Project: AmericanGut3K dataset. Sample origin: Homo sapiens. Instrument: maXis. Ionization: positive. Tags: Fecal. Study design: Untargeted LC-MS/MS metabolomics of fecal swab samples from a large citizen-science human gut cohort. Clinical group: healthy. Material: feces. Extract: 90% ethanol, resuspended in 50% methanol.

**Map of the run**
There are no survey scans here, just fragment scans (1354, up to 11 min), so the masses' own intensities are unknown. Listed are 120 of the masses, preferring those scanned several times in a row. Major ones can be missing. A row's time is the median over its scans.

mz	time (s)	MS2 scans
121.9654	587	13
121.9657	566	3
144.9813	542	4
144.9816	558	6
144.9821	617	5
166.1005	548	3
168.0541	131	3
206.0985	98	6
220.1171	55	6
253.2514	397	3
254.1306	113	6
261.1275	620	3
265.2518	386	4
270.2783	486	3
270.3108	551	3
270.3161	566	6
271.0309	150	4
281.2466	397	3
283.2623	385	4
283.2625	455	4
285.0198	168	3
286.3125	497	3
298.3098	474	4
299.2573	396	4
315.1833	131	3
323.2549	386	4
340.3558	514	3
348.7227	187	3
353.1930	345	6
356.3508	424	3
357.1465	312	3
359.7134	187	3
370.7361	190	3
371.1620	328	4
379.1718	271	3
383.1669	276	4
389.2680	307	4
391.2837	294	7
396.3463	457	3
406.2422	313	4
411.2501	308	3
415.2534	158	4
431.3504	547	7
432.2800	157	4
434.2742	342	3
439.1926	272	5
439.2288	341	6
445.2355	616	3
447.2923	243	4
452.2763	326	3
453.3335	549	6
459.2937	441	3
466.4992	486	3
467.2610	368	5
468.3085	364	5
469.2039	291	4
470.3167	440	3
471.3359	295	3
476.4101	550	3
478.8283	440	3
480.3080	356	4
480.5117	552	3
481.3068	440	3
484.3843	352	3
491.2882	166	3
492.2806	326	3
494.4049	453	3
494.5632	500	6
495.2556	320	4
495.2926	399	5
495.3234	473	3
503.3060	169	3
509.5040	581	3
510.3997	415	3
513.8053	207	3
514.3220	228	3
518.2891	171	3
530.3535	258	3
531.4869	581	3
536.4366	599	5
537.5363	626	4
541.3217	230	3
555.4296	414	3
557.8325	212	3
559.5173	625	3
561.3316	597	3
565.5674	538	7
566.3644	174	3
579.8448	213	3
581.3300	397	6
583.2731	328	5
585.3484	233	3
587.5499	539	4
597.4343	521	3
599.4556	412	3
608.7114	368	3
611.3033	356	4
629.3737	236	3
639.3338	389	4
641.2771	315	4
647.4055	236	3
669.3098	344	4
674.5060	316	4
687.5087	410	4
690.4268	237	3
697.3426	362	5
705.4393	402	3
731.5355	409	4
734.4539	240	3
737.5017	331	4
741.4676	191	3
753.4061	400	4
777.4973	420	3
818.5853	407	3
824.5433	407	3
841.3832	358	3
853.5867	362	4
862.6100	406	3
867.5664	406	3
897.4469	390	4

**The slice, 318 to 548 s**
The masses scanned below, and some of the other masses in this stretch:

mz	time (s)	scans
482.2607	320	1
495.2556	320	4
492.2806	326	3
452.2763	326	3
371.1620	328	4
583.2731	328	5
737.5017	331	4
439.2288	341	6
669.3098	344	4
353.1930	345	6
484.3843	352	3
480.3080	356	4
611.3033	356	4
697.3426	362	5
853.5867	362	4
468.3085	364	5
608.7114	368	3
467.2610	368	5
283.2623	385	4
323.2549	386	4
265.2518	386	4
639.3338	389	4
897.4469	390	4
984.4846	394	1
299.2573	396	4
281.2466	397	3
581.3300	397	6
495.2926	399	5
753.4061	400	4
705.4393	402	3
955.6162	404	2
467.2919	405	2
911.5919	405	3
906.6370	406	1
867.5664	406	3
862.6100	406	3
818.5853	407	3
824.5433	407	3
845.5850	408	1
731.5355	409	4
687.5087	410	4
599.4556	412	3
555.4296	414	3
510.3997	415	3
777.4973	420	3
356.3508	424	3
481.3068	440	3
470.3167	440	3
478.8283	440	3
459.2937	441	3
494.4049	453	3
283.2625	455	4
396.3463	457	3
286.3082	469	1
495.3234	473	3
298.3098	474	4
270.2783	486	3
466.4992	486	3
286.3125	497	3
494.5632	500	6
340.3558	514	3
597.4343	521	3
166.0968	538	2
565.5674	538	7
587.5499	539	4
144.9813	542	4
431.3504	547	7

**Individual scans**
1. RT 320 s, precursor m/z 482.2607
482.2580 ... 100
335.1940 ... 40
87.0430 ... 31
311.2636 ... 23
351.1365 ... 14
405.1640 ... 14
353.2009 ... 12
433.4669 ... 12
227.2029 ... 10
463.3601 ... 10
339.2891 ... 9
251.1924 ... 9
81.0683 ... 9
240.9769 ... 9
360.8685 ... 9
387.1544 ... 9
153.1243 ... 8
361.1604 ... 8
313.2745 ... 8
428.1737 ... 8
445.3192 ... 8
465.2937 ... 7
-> By mass alone: 87.0430 C4H7O2+.

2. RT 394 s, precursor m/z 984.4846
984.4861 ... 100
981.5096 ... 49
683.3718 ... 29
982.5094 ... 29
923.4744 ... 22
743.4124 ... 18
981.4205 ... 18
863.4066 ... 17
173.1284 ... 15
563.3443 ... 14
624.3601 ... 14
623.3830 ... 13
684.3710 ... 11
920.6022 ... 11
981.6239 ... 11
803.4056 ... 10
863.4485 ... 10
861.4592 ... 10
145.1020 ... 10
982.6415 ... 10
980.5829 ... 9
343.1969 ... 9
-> Best ion formula, uncertain: C47H76NaO20+. What was isolated is the M+1 isotope of that ion.

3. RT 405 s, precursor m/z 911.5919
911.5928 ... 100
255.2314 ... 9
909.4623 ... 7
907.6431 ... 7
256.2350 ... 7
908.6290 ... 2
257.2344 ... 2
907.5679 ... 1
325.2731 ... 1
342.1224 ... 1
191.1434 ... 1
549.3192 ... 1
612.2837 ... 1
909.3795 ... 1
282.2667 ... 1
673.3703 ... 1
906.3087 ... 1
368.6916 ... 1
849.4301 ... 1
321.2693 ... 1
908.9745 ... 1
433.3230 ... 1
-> Best ion formula, uncertain: C62H80NaO4+. This ion alone may not settle the call.

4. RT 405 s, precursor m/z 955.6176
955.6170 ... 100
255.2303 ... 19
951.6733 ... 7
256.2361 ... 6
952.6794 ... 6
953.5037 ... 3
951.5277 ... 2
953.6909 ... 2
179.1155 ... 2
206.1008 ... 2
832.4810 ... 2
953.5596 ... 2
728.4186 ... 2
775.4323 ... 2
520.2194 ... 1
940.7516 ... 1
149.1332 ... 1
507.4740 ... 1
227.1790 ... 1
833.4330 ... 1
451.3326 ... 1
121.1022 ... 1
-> Ion formula C46H92NaO18+; adduct and structure open. This ion alone may not settle the call.

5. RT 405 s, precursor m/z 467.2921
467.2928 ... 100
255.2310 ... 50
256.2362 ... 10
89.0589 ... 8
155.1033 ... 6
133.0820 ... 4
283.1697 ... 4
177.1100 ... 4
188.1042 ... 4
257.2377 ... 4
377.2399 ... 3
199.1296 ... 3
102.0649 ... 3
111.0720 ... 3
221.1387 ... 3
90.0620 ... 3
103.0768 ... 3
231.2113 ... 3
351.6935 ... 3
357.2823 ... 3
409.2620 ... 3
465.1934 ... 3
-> [M+Na]+ of C31H40O2; best candidate, uncertain: Menaquinone-4, CC(C)=CCCC(C)=CCCC(C)=CCCC(C)=CCC1=C(C)C(=O)c2ccccc2C1=O. A better scan would help confirm this.
Ranked candidates for C31H40O2 [M+Na]+:
Menaquinone-4, CC(C)=CCCC(C)=CCCC(C)=CCCC(C)=CCC1=C(C)C(=O)c2ccccc2C1=O, p=0.52
other, p=0.48
Assigned peaks:
m/z 467.2928 C31H40NaO2+ precursor
m/z 283.1697 C19H23O2+
m/z 255.2310 C16H31O2+
m/z 231.2113 C17H27+
m/z 155.1033 C7H16NaO2+

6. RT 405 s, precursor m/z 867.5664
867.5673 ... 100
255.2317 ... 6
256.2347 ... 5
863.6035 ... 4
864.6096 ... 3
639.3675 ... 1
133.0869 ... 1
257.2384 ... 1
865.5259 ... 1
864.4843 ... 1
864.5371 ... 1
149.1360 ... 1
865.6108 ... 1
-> Best ion formula, uncertain: C42H84NaO16+. This ion alone may not settle the call.

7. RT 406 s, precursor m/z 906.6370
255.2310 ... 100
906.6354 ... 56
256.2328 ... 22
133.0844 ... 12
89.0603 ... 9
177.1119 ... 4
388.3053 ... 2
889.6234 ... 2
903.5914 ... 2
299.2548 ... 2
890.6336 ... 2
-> Appears at about the same time as scan 5, and the two masses fit one molecule, C31H40O2, as [M+Na]+ there and [2M+NH4]+ here. [2M+NH4]+ of C31H40O2; a weak lead is Menaquinone-4, CC(C)=CCCC(C)=CCCC(C)=CCCC(C)=CCC1=C(C)C(=O)c2ccccc2C1=O or something close to it. This ion alone may not settle the call.
Assigned peaks:
m/z 906.6354 C62H84NO4+ precursor
m/z 255.2310 C16H31O2+

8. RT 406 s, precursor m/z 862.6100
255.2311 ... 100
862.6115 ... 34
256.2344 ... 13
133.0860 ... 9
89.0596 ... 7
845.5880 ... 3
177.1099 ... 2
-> [M+NH4]+ of C42H84O16; probably CCCCCCCCCCCCCC(=O)OCCOCCOCCOCCOCCOCCOCCOCCOCCOCCOCCOCCOCCOCCO or a near isomer. Likely class: Fatty Acyls.
Assigned peaks:
m/z 862.6115 C42H88NO16+ precursor
m/z 255.2311 C16H31O2+
m/z 133.0860 C6H13O3+
m/z 89.0596 C4H9O2+

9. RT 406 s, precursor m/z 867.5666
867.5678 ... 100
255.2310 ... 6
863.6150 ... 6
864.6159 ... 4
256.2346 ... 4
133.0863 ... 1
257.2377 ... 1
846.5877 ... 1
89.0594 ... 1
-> Appears at about the same time as scan 8, and the two masses fit one molecule, C42H84O16, as [M+NH4]+ there and [M+Na]+ here. That would make the ion C42H84NaO16+.

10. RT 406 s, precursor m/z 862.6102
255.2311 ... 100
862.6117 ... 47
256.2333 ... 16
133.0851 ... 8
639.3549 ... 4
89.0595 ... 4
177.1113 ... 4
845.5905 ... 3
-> [M+NH4]+ of C42H84O16; probably CCCCCCCCCCCCCC(=O)OCCOCCOCCOCCOCCOCCOCCOCCOCCOCCOCCOCCOCCOCCO or a near isomer. Likely class: Fatty Acyls.
Assigned peaks:
m/z 862.6117 C42H88NO16+ precursor
m/z 255.2311 C16H31O2+
m/z 133.0851 C6H13O3+

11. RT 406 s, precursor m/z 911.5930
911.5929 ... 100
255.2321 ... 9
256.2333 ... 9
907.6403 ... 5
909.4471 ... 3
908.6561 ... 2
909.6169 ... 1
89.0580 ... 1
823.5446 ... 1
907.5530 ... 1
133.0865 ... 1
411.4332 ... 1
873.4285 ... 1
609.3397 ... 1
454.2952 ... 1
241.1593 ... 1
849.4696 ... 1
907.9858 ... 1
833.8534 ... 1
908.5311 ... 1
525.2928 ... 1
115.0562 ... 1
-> Appears at about the same time as scan 5, and the two masses fit one molecule, C31H40O2, as [M+Na]+ there and [2M+Na]+ here. The ion is then C62H80NaO4+.

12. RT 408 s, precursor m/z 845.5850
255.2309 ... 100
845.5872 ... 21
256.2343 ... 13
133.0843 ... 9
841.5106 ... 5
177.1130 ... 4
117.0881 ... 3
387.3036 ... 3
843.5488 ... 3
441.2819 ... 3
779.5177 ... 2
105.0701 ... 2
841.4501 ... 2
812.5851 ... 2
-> Comes out with scan 8, and the two masses fit one molecule, C42H84O16, as [M+NH4]+ there and [M+H]+ here. [M+H]+ of C42H84O16; a weak lead is CCCCCCCCCCCCCC(=O)OCCOCCOCCOCCOCCOCCOCCOCCOCCOCCOCCOCCOCCOCCO or something close to it.
Assigned peaks:
m/z 845.5872 C42H85O16+ precursor
m/z 255.2309 C16H31O2+

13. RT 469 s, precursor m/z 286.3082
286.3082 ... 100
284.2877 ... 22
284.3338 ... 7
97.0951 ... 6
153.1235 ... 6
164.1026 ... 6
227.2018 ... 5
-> Best ion formula, uncertain: C18H40NO+. A better scan would help confirm this.

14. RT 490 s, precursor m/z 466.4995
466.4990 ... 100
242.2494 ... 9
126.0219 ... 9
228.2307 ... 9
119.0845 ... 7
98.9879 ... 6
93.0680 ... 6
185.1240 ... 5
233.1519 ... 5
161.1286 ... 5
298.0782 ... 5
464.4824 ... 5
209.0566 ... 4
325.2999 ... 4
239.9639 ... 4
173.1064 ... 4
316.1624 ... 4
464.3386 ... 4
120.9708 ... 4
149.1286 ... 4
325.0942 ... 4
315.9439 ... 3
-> Best ion formula, uncertain: C31H64NO+.

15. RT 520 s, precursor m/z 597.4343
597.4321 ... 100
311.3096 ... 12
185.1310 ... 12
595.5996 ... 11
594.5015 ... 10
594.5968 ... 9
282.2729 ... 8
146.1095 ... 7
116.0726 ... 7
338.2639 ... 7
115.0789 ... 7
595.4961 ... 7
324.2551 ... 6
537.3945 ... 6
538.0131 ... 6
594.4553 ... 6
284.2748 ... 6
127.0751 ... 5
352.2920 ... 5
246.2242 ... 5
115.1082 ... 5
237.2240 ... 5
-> Best ion formula, uncertain: C32H62NaO8+. This ion alone may not settle the call.

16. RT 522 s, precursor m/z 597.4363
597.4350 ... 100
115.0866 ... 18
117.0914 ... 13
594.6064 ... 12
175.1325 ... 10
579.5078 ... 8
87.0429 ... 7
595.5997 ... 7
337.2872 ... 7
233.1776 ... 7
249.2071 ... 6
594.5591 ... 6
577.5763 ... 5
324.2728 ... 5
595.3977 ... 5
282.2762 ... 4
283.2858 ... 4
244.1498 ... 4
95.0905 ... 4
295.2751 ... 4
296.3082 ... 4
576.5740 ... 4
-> Best ion formula, uncertain: C32H62NaO8+. This ion alone may not settle the call.

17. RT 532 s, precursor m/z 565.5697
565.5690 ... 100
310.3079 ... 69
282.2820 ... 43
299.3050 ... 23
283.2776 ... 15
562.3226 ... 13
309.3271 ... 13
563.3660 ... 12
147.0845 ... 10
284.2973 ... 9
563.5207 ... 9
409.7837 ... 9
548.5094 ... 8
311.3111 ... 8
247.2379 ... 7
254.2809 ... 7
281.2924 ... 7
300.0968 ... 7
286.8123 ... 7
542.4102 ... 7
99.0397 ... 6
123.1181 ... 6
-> Best ion formula, uncertain: C36H73N2O2+. A better scan would help confirm this.

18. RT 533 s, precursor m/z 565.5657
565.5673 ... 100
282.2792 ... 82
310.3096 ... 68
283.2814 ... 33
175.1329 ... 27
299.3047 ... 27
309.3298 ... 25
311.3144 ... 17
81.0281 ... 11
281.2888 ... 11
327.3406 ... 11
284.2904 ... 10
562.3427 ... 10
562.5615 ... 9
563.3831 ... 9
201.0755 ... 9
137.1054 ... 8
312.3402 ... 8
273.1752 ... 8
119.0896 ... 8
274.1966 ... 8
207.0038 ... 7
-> Best ion formula, uncertain: C36H73N2O2+.

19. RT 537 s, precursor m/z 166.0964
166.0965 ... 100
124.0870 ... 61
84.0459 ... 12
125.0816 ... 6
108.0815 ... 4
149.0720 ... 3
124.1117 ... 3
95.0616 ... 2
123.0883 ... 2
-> C8H12N3O+; most likely C8H11N3O as [M+H]+. No structure assigned. A better scan would help confirm this.
Assigned peaks:
m/z 166.0965 C8H12N3O+ precursor
m/z 124.0870 C6H10N3+ (loss of C2H2O)
m/z 108.0815 C7H10N+ (loss of CH2N2O)

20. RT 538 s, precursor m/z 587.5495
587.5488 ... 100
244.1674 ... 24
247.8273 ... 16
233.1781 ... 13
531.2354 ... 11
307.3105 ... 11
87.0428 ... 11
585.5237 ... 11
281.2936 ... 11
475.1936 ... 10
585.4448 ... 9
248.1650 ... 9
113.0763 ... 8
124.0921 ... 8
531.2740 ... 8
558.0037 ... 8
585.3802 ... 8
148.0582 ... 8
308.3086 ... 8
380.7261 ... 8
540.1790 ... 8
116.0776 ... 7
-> Best ion formula, uncertain: C36H72N2NaO2+. This ion alone may not settle the call.

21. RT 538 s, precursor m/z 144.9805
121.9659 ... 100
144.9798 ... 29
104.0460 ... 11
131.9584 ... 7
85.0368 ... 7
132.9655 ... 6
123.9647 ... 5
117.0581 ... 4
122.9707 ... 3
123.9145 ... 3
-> Likely inorganic or metal-containing ion.

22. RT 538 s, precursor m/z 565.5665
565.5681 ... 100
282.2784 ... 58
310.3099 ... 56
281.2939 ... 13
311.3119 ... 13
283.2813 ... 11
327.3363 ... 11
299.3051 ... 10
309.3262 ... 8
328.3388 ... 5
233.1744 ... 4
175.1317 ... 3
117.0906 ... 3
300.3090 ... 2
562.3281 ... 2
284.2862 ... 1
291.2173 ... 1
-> [M+H]+ of C36H72N2O2; probably N-[2-(hexadecanoylamino)ethyl]octadecanamide, CCCCCCCCCCCCCCCCCC(=O)NCCNC(=O)CCCCCCCCCCCCCCC or a near isomer.
Assigned peaks:
m/z 565.5681 C36H73N2O2+ precursor
m/z 327.3363 C20H43N2O+
m/z 310.3099 C20H40NO+
m/z 309.3262 C20H41N2+
m/z 299.3051 C18H39N2O+
m/z 282.2784 C18H36NO+
m/z 281.2939 C18H37N2+
m/z 117.0906 C6H13O2+

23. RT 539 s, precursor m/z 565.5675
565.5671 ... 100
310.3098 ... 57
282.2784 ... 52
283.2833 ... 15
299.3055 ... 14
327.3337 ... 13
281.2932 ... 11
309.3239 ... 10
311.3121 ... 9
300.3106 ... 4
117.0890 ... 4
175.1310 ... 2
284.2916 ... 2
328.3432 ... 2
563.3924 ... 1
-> [M+H]+ of C36H72N2O2; probably N-[2-(hexadecanoylamino)ethyl]octadecanamide, CCCCCCCCCCCCCCCCCC(=O)NCCNC(=O)CCCCCCCCCCCCCCC or a near isomer. Likely class: Fatty Acyls.
Assigned peaks:
m/z 565.5671 C36H73N2O2+ precursor
m/z 310.3098 C20H40NO+
m/z 309.3239 C20H41N2+
m/z 299.3055 C18H39N2O+
m/z 282.2784 C18H36NO+
m/z 281.2932 C18H37N2+

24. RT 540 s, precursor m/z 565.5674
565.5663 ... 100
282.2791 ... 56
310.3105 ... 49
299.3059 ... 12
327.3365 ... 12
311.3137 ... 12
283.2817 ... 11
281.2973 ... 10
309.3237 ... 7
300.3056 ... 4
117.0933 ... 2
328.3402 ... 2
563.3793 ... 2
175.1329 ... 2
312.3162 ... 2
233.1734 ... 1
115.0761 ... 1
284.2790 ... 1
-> [M+H]+ of C36H72N2O2; probably N-[2-(hexadecanoylamino)ethyl]octadecanamide, CCCCCCCCCCCCCCCCCC(=O)NCCNC(=O)CCCCCCCCCCCCCCC or a near isomer. Likely class: Fatty Acyls. A better scan would help confirm this.
Assigned peaks:
m/z 565.5663 C36H73N2O2+ precursor
m/z 327.3365 C20H43N2O+
m/z 310.3105 C20H40NO+
m/z 299.3059 C18H39N2O+
m/z 282.2791 C18H36NO+

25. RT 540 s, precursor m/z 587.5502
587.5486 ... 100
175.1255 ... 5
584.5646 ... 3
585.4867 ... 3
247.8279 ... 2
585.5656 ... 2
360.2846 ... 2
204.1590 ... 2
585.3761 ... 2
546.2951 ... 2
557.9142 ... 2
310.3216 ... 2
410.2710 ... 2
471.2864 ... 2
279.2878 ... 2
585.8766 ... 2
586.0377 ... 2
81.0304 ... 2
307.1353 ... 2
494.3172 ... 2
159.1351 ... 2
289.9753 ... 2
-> Appears at about the same time as scan 22, and the two masses fit one molecule, C36H72N2O2, as [M+H]+ there and [M+Na]+ here. That would make the ion C36H72N2NaO2+.

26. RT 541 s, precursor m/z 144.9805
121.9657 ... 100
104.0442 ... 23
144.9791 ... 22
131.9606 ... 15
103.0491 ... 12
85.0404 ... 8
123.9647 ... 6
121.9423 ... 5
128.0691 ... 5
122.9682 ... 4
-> Best ion formula, uncertain: C2H7ClO3P+. A better scan would help confirm this. Some main peaks are unassigned, so the spectrum may be mixed.

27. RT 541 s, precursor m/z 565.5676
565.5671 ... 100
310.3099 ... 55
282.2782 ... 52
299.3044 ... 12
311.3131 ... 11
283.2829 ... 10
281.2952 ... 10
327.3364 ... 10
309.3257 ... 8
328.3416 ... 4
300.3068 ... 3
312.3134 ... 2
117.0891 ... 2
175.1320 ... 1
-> [M+H]+ of C36H72N2O2; probably N-[2-(hexadecanoylamino)ethyl]octadecanamide, CCCCCCCCCCCCCCCCCC(=O)NCCNC(=O)CCCCCCCCCCCCCCC or a near isomer. Likely class: Fatty Acyls.
Assigned peaks:
m/z 565.5671 C36H73N2O2+ precursor
m/z 327.3364 C20H43N2O+
m/z 310.3099 C20H40NO+
m/z 309.3257 C20H41N2+
m/z 299.3044 C18H39N2O+
m/z 282.2782 C18H36NO+
m/z 281.2952 C18H37N2+

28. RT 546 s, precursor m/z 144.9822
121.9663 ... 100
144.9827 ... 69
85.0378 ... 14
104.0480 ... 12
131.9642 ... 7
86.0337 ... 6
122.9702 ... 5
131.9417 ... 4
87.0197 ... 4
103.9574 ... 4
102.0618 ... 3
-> Likely inorganic or metal-containing ion.

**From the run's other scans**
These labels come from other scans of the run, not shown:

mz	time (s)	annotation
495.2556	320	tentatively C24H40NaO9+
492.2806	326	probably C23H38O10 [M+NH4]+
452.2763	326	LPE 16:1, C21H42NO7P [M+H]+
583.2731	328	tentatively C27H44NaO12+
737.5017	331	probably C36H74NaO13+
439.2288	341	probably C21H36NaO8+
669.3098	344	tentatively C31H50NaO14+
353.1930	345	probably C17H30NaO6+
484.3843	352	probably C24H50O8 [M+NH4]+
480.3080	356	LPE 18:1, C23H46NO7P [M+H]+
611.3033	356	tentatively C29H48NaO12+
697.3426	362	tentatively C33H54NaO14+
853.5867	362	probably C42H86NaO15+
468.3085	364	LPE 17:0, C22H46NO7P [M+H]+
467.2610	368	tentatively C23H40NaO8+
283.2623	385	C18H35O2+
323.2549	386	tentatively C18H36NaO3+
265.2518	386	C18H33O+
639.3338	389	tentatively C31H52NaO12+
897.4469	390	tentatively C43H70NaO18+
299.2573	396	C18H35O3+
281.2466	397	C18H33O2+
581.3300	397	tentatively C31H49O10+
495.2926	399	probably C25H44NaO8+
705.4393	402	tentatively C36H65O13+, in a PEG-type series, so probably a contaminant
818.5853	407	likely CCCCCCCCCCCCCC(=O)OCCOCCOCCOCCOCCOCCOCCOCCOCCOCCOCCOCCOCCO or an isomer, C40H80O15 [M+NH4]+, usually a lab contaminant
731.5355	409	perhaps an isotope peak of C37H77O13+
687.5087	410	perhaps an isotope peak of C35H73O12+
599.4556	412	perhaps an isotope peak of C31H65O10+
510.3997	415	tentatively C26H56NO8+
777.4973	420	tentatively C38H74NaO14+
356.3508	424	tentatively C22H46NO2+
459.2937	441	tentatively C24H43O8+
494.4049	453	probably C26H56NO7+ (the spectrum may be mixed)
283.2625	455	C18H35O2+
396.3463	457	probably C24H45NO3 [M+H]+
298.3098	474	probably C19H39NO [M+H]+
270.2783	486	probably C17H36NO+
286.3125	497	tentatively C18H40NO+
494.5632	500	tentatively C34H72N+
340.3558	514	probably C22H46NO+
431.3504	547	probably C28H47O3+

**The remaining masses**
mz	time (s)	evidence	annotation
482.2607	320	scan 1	unassigned
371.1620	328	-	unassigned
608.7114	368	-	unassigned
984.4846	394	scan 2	perhaps an isotope peak of C47H76NaO20+
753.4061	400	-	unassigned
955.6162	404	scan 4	probably C46H92NaO18+
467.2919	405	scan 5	tentatively Menaquinone-4, C31H40O2 [M+Na]+
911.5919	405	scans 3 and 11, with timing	probably [2M+Na]+ of the molecule that gives 467.2919 (tentatively Menaquinone-4)
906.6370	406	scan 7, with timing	probably [2M+NH4]+ of the molecule that gives 467.2919 (tentatively Menaquinone-4)
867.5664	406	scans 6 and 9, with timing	probably [M+Na]+ of the molecule that gives 862.6100 (C42H84O16), usually a lab contaminant
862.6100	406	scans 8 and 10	likely CCCCCCCCCCCCCC(=O)OCCOCCOCCOCCOCCOCCOCCOCCOCCOCCOCCOCCOCCOCCO or an isomer, C42H84O16 [M+NH4]+, usually a lab contaminant
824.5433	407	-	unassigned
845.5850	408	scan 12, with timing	probably [M+H]+ of the molecule that gives 862.6100 (C42H84O16), usually a lab contaminant
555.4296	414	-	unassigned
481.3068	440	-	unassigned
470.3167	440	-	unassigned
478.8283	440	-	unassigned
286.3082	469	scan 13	tentatively C18H40NO+
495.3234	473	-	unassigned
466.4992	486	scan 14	tentatively C31H64NO+
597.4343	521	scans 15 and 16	tentatively C32H62NaO8+
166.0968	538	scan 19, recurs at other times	probably C8H11N3O [M+H]+ (perhaps background, or a peak's tail)
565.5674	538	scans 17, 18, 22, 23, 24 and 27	likely N-[2-(hexadecanoylamino)ethyl]octadecanamide or an isomer, C36H72N2O2 [M+H]+, usually a lab contaminant
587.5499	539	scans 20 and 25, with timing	probably [M+Na]+ of the molecule that gives 565.5674 (likely N-[2-(hexadecanoylamino)ethyl]octadecanamide or an isomer), usually a lab contaminant
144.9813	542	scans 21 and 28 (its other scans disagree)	probably an inorganic or metal-containing ion

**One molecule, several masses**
- At 405 s, 3 masses probably come from one molecule, tentatively Menaquinone-4 (C31H40O2): 467.2919 [M+Na]+, 911.5919 [2M+Na]+ and 906.6370 [2M+NH4]+.
- At 406 s, 3 masses probably come from one molecule, likely CCCCCCCCCCCCCC(=O)OCCOCCOCCOCCOCCOCCOCCOCCOCCOCCOCCOCCOCCOCCO or an isomer (C42H84O16), usually a lab contaminant: 862.6100 [M+NH4]+, 845.5850 [M+H]+ and 867.5664 [M+Na]+.
- At 538 s, 2 masses probably come from one molecule, likely N-[2-(hexadecanoylamino)ethyl]octadecanamide or an isomer (C36H72N2O2), usually a lab contaminant: 565.5674 [M+H]+ and 587.5499 [M+Na]+.